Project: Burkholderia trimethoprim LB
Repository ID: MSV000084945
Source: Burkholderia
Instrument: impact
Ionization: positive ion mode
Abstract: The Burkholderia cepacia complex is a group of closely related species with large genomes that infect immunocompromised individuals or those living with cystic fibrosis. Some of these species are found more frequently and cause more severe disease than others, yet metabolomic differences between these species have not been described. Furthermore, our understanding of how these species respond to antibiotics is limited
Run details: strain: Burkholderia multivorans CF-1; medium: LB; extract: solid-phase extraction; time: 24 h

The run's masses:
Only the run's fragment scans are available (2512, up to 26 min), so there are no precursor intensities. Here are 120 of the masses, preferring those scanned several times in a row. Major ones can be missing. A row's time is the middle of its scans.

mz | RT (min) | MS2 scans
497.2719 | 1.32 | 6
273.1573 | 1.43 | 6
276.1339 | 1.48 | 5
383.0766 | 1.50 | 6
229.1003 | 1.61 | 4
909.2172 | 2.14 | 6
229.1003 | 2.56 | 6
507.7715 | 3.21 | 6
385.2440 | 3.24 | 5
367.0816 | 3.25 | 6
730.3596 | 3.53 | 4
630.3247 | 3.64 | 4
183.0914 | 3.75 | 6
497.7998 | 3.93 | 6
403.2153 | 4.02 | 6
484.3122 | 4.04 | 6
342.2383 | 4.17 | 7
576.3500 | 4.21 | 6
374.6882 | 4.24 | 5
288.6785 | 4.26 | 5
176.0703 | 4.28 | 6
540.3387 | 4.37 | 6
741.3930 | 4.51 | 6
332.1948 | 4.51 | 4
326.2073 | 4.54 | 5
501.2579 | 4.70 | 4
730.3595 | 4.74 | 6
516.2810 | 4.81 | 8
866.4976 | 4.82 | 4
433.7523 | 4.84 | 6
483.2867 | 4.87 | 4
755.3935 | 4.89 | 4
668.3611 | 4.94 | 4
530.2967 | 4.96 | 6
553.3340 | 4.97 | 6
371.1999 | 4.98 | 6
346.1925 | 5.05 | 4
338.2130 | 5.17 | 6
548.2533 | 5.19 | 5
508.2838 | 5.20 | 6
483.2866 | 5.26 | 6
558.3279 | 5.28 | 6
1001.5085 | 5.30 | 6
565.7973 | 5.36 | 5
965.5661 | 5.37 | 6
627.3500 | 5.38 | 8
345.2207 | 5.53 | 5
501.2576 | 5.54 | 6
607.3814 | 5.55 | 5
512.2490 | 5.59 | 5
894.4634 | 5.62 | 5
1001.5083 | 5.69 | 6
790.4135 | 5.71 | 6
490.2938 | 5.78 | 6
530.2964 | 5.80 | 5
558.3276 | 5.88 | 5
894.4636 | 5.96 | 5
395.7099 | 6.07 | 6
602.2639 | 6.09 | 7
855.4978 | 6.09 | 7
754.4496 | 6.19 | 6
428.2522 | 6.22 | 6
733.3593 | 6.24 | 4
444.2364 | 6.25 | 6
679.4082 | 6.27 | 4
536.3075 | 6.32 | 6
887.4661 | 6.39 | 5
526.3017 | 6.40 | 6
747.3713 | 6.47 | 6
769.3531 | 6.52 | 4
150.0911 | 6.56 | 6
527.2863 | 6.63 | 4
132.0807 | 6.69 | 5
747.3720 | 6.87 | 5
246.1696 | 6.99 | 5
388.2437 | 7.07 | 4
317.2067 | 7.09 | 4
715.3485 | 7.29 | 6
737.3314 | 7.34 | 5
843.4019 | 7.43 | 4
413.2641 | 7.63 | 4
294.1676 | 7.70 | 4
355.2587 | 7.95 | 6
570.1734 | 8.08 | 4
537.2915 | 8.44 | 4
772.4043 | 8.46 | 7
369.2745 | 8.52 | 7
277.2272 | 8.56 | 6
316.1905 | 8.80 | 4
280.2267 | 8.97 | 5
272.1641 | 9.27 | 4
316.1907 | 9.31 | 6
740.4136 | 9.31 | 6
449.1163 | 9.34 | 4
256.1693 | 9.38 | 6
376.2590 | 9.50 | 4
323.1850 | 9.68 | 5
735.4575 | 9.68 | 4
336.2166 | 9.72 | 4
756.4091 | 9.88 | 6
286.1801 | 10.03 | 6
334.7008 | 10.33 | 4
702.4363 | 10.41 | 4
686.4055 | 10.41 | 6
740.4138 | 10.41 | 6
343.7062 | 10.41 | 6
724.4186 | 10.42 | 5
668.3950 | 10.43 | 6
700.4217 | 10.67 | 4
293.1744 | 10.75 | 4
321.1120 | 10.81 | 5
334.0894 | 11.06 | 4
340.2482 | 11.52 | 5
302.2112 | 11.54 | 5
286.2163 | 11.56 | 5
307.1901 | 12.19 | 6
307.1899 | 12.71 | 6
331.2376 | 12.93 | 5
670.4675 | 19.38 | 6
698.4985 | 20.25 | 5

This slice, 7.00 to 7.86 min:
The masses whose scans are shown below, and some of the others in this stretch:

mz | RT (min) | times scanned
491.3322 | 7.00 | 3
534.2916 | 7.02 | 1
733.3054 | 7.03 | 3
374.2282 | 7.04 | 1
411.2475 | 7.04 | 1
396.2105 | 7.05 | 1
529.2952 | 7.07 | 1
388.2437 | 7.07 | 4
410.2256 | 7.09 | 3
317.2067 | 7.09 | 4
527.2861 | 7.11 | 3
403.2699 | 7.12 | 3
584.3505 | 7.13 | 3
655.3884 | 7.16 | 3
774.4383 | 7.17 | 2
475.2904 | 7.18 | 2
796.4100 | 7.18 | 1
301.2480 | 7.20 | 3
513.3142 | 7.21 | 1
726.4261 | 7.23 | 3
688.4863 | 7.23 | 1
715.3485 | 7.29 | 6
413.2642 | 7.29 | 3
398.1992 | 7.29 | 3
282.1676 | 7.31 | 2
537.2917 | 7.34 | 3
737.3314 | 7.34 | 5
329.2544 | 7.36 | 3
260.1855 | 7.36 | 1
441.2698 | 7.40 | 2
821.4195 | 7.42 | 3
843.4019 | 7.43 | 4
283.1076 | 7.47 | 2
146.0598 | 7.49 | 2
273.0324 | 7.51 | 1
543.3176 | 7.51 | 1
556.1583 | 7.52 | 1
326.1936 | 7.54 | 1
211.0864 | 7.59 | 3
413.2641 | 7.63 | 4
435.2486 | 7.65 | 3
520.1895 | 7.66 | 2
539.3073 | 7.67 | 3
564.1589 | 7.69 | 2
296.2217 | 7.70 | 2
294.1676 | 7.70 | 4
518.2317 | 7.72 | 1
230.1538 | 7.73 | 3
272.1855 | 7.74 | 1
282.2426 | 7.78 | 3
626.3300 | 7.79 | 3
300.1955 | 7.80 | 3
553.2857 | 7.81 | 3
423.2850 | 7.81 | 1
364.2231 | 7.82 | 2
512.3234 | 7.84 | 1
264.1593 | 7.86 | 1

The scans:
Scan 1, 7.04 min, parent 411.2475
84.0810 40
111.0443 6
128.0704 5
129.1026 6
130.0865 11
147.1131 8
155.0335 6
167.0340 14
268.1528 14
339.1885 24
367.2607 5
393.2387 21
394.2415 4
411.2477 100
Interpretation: C21H35N2O6+; most likely C21H34N2O6 as [M+H]+. No structure assigned. Class: Carboxylic acids and derivatives.
Peak assignments: 411.2477 = precursor | 393.2387 = C21H33N2O5+ | 167.0340 = C8H7O4+ | 155.0335 = C7H7O4+ | 147.1131 = C6H15N2O2+ | 130.0865 = C6H12NO2+ | 129.1026 = C6H13N2O+ | 128.0704 = C6H10NO2+ | 111.0443 = C6H7O2+ | 84.0810 = C5H10N+

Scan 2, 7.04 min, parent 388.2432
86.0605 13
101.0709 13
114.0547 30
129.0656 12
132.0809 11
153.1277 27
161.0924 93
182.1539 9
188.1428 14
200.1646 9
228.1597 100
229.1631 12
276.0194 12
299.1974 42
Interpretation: C18H34N3O6+; most likely C18H33N3O6 as [M+H]+. No structure assigned.
Candidates for C18H33N3O6 [M+H]+, with the chance of each: CCCCCCCC(O)CC(=O)NCC(=O)NC(C)C(=O)NC(C)C(=O)O (in silico), p=19% | something else, p=81%
Peak assignments: 299.1974 = C15H27N2O4+ | 228.1597 = C12H22NO3+ | 200.1646 = C11H22NO2+ | 188.1428 = C13H18N+ | 182.1539 = C11H20NO+ | 161.0924 = C6H13N2O3+ | 153.1277 = C10H17O+ | 132.0809 = C9H10N+ | 129.0656 = C5H9N2O2+ | 114.0547 = C5H8NO2+ | 101.0709 = C4H9N2O+ | 86.0605 = C4H8NO+

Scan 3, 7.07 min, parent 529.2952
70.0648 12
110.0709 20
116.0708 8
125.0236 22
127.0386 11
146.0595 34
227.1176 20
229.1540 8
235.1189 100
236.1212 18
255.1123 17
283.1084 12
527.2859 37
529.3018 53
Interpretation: Fragments with one fitting formula: 127.0386 C6H7O3+, 125.0236 C6H5O3+, 116.0708 C5H10NO2+, 110.0709 C5H8N3+, 70.0648 C4H8N+. No confident formula. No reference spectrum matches.

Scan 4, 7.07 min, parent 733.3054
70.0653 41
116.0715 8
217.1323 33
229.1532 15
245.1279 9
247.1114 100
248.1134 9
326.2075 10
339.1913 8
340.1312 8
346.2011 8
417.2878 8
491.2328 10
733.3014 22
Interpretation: Fragments with one fitting formula: 70.0653 C4H8N+. No confident formula. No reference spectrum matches.

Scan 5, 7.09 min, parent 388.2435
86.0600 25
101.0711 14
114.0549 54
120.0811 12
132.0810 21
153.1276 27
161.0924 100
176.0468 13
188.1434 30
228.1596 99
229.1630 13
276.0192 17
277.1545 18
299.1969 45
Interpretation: C18H34N3O6+; most likely C18H33N3O6 as [M+H]+. No structure assigned.
Candidates for C18H33N3O6 [M+H]+, with the chance of each: CCCCCCCC(O)CC(=O)NCC(=O)NC(C)C(=O)NC(C)C(=O)O (in silico), p=19% | something else, p=81%
Peak assignments: 299.1969 = C15H27N2O4+ | 277.1545 = C15H21N2O3+ | 228.1596 = C12H22NO3+ | 188.1434 = C13H18N+ | 176.0468 = C10H8O3+• | 161.0924 = C6H13N2O3+ | 153.1276 = C10H17O+ | 132.0810 = C9H10N+ | 120.0811 = C8H10N+ | 114.0549 = C5H8NO2+ | 101.0711 = C4H9N2O+ | 86.0600 = C4H8NO+

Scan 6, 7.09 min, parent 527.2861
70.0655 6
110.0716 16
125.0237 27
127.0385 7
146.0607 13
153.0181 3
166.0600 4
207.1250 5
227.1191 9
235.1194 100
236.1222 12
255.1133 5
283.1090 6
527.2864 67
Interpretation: Fragments with one fitting formula: 127.0385 C6H7O3+, 125.0237 C6H5O3+, 110.0716 C5H8N3+, 70.0655 C4H8N+. No confident formula. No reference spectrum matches.

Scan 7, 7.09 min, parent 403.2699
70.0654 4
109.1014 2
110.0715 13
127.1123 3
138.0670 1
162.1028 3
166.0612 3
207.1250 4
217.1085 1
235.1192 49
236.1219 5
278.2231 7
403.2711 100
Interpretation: Tentative formulas, best first: C22H35N4O3+, score 0.62. If right, neutral C22H34N4O3, [M+H]+. Under C22H35N4O3+: assigned ions: 278.2231 C16H28N3O+, 235.1192 C11H15N4O2+, 166.0612 C7H8N3O2+, 162.1028 C9H12N3+, 127.1123 C8H15O+, 110.0715 C5H8N3+, 70.0654 C4H8N+. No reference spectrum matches.

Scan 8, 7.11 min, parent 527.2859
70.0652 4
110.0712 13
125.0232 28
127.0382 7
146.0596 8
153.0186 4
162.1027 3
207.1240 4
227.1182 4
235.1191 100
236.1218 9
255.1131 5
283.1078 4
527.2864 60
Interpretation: Fragments with one fitting formula: 125.0232 C6H5O3+, 110.0712 C5H8N3+. No confident formula. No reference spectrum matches.

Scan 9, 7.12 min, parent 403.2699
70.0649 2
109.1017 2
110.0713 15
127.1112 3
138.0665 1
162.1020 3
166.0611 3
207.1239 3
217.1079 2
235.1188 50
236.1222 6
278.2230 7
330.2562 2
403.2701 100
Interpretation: Tentative formulas, best first: C22H35N4O3+, score 0.64. If right, neutral C22H34N4O3, [M+H]+. Under C22H35N4O3+: fragment formulas: 278.2230 C16H28N3O+, 235.1188 C11H15N4O2+, 207.1239 C10H15N4O+, 166.0611 C7H8N3O2+, 162.1020 C9H12N3+, 127.1112 C8H15O+, 110.0713 C5H8N3+, 70.0649 C4H8N+. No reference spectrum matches.

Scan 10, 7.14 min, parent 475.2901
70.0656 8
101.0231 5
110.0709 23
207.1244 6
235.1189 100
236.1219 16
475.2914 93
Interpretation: Fragments with one fitting formula: 110.0709 C5H8N3+, 70.0656 C4H8N+. No confident formula. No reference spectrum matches.

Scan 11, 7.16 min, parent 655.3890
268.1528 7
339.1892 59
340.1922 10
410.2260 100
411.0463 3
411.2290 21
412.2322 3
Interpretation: Ion formula C30H56N4NaO10+; adduct and structure open. This scan alone may not settle the call.
Peak assignments: 410.2260 = C18H33N3NaO6+ | 339.1892 = C15H28N2NaO5+

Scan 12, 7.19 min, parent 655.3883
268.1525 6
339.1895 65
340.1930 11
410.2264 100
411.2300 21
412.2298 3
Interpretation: Best ion formula, uncertain: C30H56N4NaO10+. This scan alone may not settle the call.
Peak assignments: 410.2264 = C18H33N3NaO6+ | 339.1895 = C15H28N2NaO5+ | 268.1525 = C12H23NNaO4+

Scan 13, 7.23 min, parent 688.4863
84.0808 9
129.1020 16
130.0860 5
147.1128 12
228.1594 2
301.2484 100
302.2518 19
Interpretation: Fragments with one fitting formula: 147.1128 C6H15N2O2+, 130.0860 C6H12NO2+, 129.1020 C6H13N2O+, 84.0808 C5H10N+. No confident formula. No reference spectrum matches.

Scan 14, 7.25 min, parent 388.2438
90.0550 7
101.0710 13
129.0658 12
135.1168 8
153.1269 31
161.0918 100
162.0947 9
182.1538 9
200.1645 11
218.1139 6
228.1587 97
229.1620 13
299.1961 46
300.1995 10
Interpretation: C18H34N3O6+; most likely C18H33N3O6 as [M+H]+. No structure assigned.
Candidates for C18H33N3O6 [M+H]+, with the chance of each: CCCCCCCC(O)CC(=O)NCC(=O)NC(C)C(=O)NC(C)C(=O)O (in silico), p=19% | something else, p=81%
Peak assignments: 299.1961 = C15H27N2O4+ | 228.1587 = C12H22NO3+ | 218.1139 = C8H16N3O4+ | 200.1645 = C11H22NO2+ | 182.1538 = C11H20NO+ | 161.0918 = C6H13N2O3+ | 153.1269 = C10H17O+ | 135.1168 = C10H15+ | 129.0658 = C5H9N2O2+ | 101.0710 = C4H9N2O+ | 90.0550 = C3H8NO2+

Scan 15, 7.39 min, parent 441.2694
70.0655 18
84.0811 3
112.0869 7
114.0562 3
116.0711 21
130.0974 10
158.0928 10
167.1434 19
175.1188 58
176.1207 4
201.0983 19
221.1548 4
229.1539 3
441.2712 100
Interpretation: C21H37N4O6+; most likely C21H36N4O6 as [M+H]+. No structure assigned. Class: Carboxylic acids and derivatives.
Peak assignments: 441.2712 = precursor | 229.1539 = C11H21N2O3+ | 201.0983 = C7H13N4O3+ | 175.1188 = C6H15N4O2+ | 167.1434 = C11H19O+ | 158.0928 = C6H12N3O2+ | 130.0974 = C5H12N3O+ | 116.0711 = C5H10NO2+ | 112.0869 = C5H10N3+ | 84.0811 = C5H10N+ | 70.0655 = C4H8N+

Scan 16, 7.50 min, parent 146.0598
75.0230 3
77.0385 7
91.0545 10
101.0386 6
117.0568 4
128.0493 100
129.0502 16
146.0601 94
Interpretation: Ion formula C9H8NO+; adduct and structure open. Class: Isoquinolines and derivatives.
Peak assignments: 146.0601 = precursor | 128.0493 = C9H6N+ | 101.0386 = C8H5+ | 91.0545 = C7H7+ | 77.0385 = C6H5+

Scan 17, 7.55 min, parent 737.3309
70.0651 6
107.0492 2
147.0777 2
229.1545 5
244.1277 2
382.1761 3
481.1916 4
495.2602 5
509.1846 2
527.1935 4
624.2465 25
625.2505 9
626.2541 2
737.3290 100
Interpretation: Fragments with one fitting formula: 107.0492 C7H7O+, 70.0651 C4H8N+. No confident formula. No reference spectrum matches.

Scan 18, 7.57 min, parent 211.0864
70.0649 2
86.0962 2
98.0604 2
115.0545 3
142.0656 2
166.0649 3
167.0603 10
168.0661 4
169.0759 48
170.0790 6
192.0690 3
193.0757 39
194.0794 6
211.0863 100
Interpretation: C13H10N2O, [M+H]+: 1-acetyl beta carboline or an isomer (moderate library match). CC(=O)c1nccc2c1[nH]c1ccccc12. Class: Alkaloids and derivatives > Harmala alkaloids.
Peak assignments: 211.0863 = precursor | 193.0757 = C13H9N2+ | 169.0759 = C11H9N2+ | 167.0603 = C11H7N2+ | 166.0649 = C12H8N+

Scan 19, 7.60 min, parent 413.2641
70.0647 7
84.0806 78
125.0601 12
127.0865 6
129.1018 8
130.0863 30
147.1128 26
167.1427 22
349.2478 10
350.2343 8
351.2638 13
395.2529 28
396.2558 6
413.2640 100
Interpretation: C21H37N2O6+; most likely C21H36N2O6 as [M+H]+. No structure assigned. Class: Carboxylic acids and derivatives.
Peak assignments: 413.2640 = precursor | 395.2529 = C21H35N2O5+ | 351.2638 = C20H35N2O3+ | 349.2478 = C20H33N2O3+ | 167.1427 = C11H19O+ | 147.1128 = C6H15N2O2+ | 130.0863 = C6H12NO2+ | 129.1018 = C6H13N2O+ | 127.0865 = C6H11N2O+ | 125.0601 = C7H9O2+ | 84.0806 = C5H10N+ | 70.0647 = C4H8N+

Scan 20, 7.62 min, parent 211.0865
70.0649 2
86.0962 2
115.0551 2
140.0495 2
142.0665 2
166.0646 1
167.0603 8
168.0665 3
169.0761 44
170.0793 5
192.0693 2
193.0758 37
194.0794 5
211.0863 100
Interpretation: [M+H]+ of C13H10N2O. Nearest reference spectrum 1-acetyl beta carboline, CC(=O)c1nccc2c1[nH]c1ccccc12; the fit is partial, so an isomer is as likely.
Peak assignments: 211.0863 = precursor | 193.0758 = C13H9N2+ | 169.0761 = C11H9N2+ | 167.0603 = C11H7N2+ | 166.0646 = C12H8N+

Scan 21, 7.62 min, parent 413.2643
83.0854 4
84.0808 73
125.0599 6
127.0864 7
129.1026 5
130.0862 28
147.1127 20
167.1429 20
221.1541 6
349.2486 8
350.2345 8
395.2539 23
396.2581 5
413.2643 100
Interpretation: C21H37N2O6+; most likely C21H36N2O6 as [M+H]+. No structure assigned. Class: Carboxylic acids and derivatives.
Peak assignments: 413.2643 = precursor | 395.2539 = C21H35N2O5+ | 349.2486 = C20H33N2O3+ | 221.1541 = C14H21O2+ | 167.1429 = C11H19O+ | 147.1127 = C6H15N2O2+ | 130.0862 = C6H12NO2+ | 129.1026 = C6H13N2O+ | 127.0864 = C6H11N2O+ | 125.0599 = C7H9O2+ | 84.0808 = C5H10N+ | 83.0854 = C6H11+

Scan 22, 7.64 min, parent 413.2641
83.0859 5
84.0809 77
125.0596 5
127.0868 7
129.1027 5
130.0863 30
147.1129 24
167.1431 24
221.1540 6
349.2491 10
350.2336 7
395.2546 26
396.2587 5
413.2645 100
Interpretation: C21H37N2O6+; most likely C21H36N2O6 as [M+H]+. No structure assigned.
Peak assignments: 413.2645 = precursor | 395.2546 = C21H35N2O5+ | 350.2336 = C20H32NO4+ | 349.2491 = C20H33N2O3+ | 221.1540 = C14H21O2+ | 167.1431 = C11H19O+ | 147.1129 = C6H15N2O2+ | 130.0863 = C6H12NO2+ | 129.1027 = C6H13N2O+ | 127.0868 = C6H11N2O+ | 125.0596 = C7H9O2+ | 84.0809 = C5H10N+ | 83.0859 = C6H11+

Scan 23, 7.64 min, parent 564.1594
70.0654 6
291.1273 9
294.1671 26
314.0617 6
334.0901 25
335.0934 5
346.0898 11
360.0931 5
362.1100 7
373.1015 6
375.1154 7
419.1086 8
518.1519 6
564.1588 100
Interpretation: Fragments with one fitting formula: 70.0654 C4H8N+. No confident formula. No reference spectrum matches.

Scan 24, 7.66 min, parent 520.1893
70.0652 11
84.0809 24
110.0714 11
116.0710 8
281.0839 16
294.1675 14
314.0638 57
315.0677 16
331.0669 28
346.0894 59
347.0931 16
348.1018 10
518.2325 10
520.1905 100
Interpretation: Ion C23H25F3N7O4+; neutral C23H24F3N7O4, RDBE 14; structure open.
Peak assignments: 520.1905 = precursor | 346.0894 = C18H14F2NO4+ | 331.0669 = C20H9F2N2O+ | 116.0710 = C5H10NO2+ | 84.0809 = C5H10N+ | 70.0652 = C4H8N+

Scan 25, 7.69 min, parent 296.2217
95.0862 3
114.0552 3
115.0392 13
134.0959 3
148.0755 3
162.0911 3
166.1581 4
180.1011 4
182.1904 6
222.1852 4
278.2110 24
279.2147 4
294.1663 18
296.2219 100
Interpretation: Ion formula C17H30NO3+; adduct and structure open.
Peak assignments: 296.2219 = precursor | 278.2110 = C17H28NO2+ | 222.1852 = C14H24NO+ | 182.1904 = C12H24N+ | 180.1011 = C10H14NO2+ | 166.1581 = C11H20N+ | 162.0911 = C10H12NO+ | 148.0755 = C9H10NO+ | 134.0959 = C9H12N+ | 115.0392 = C5H7O3+ | 114.0552 = C5H8NO2+ | 95.0862 = C7H11+

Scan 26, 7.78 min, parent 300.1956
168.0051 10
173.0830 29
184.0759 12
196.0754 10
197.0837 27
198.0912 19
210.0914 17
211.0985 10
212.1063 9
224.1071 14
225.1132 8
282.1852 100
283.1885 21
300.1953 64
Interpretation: C19H26NO2+; most likely C19H25NO2 as [M+H]+. No structure assigned. Class: Quinolines and derivatives.
Peak assignments: 300.1953 = precursor | 282.1852 = C19H24NO+ | 212.1063 = C14H14NO+ | 211.0985 = C14H13NO+• | 198.0912 = C13H12NO+ | 197.0837 = C13H11NO+• | 184.0759 = C12H10NO+ | 173.0830 = C11H11NO+•

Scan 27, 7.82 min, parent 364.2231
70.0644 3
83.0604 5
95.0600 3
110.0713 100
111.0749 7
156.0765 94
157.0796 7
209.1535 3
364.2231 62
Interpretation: Tentative formulas, best first: C19H30N3O4+, score 0.65. If right, neutral C19H29N3O4, [M+H]+. Under C19H30N3O4+: peaks explained: 156.0765 C6H10N3O2+, 110.0713 C5H8N3+, 83.0604 C4H7N2+. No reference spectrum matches.

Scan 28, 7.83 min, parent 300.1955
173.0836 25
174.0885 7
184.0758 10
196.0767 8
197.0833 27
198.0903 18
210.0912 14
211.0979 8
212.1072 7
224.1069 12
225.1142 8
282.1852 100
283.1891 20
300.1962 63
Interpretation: C19H26NO2+; most likely C19H25NO2 as [M+H]+. No structure assigned. Class: Quinolines and derivatives.
Peak assignments: 300.1962 = precursor | 282.1852 = C19H24NO+ | 212.1072 = C14H14NO+ | 198.0903 = C13H12NO+ | 197.0833 = C13H11NO+• | 184.0758 = C12H10NO+ | 173.0836 = C11H11NO+•

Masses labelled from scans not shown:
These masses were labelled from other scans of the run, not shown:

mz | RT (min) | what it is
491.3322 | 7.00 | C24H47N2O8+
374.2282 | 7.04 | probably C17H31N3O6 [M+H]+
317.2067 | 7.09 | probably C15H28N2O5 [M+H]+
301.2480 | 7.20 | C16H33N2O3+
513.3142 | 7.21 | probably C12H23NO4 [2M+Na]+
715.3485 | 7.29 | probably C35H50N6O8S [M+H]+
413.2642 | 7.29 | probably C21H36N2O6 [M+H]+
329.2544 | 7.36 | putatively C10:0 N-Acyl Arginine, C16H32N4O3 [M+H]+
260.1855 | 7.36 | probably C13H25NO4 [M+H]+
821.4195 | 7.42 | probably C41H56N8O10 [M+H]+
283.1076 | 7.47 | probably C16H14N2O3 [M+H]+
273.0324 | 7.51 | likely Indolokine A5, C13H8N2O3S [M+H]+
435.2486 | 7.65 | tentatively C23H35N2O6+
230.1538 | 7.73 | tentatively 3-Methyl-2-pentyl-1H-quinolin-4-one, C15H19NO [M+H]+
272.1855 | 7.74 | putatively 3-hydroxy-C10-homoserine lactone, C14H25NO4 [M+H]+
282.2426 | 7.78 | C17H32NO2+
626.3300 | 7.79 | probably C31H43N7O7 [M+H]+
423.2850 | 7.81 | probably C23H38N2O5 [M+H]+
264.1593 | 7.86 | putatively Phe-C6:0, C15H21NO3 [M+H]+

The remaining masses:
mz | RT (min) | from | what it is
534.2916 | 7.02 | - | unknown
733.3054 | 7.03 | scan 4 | unknown
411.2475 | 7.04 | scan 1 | probably C21H34N2O6 [M+H]+
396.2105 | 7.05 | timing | probably [M+Na]+ of the molecule that gives 374.2282 (C17H31N3O6)
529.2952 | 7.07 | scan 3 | unknown
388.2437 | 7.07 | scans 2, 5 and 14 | probably C18H33N3O6 [M+H]+
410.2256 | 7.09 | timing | probably [M+Na]+ of the molecule that gives 388.2437 (C18H33N3O6)
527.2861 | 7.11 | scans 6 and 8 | unknown
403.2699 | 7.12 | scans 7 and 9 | unknown
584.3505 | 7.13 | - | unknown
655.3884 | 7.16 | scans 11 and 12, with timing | probably [2M+Na]+ of the molecule that gives 317.2067 (C15H28N2O5)
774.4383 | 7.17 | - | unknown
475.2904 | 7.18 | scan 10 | unknown
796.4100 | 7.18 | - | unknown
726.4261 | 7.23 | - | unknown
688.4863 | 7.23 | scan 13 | unknown
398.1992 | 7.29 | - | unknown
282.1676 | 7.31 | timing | probably [M+Na]+ of the molecule that gives 260.1855 (C13H25NO4)
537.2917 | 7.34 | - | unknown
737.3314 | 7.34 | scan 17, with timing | probably [M+Na]+ of the molecule that gives 715.3485 (C35H50N6O8S)
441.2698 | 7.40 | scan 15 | probably C21H36N4O6 [M+H]+
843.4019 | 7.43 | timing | probably [M+Na]+ of the molecule that gives 821.4195 (C41H56N8O10)
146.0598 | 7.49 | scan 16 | C9H8NO+
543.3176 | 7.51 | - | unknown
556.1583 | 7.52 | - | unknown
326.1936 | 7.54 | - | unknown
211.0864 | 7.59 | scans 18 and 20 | tentatively 1-acetyl beta carboline or an isomer, C13H10N2O [M+H]+
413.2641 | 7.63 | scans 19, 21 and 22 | probably C21H36N2O6 [M+H]+
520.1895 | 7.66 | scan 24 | C23H25F3N7O4+
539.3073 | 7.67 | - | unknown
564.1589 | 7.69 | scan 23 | unknown
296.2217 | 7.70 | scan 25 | C17H30NO3+
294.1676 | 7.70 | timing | probably [M+Na]+ of the molecule that gives 272.1855 (putatively 3-hydroxy-C10-homoserine lactone)
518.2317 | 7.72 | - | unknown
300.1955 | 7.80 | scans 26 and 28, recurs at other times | probably C19H25NO2 [M+H]+ (perhaps background, or a peak's tail)
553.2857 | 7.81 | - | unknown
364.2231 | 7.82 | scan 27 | unknown
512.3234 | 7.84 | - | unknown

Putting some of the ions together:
- At 7.04 min, 2 masses probably come from one molecule, C17H31N3O6: 374.2282 [M+H]+ and 396.2105 [M+Na]+.
- At 7.07 min, 2 masses probably come from one molecule, C18H33N3O6: 388.2437 [M+H]+ and 410.2256 [M+Na]+.
- At 7.09 min, 2 masses probably come from one molecule, C15H28N2O5: 317.2067 [M+H]+ and 655.3884 [2M+Na]+.
- At 7.29 min, 2 masses probably come from one molecule, C35H50N6O8S: 715.3485 [M+H]+ and 737.3314 [M+Na]+.
- At 7.36 min, 2 masses probably come from one molecule, C13H25NO4: 260.1855 [M+H]+ and 282.1676 [M+Na]+.
- At 7.42 min, 2 masses probably come from one molecule, C41H56N8O10: 821.4195 [M+H]+ and 843.4019 [M+Na]+.
- At 7.74 min, 2 masses probably come from one molecule, putatively 3-hydroxy-C10-homoserine lactone (C14H25NO4): 272.1855 [M+H]+ and 294.1676 [M+Na]+.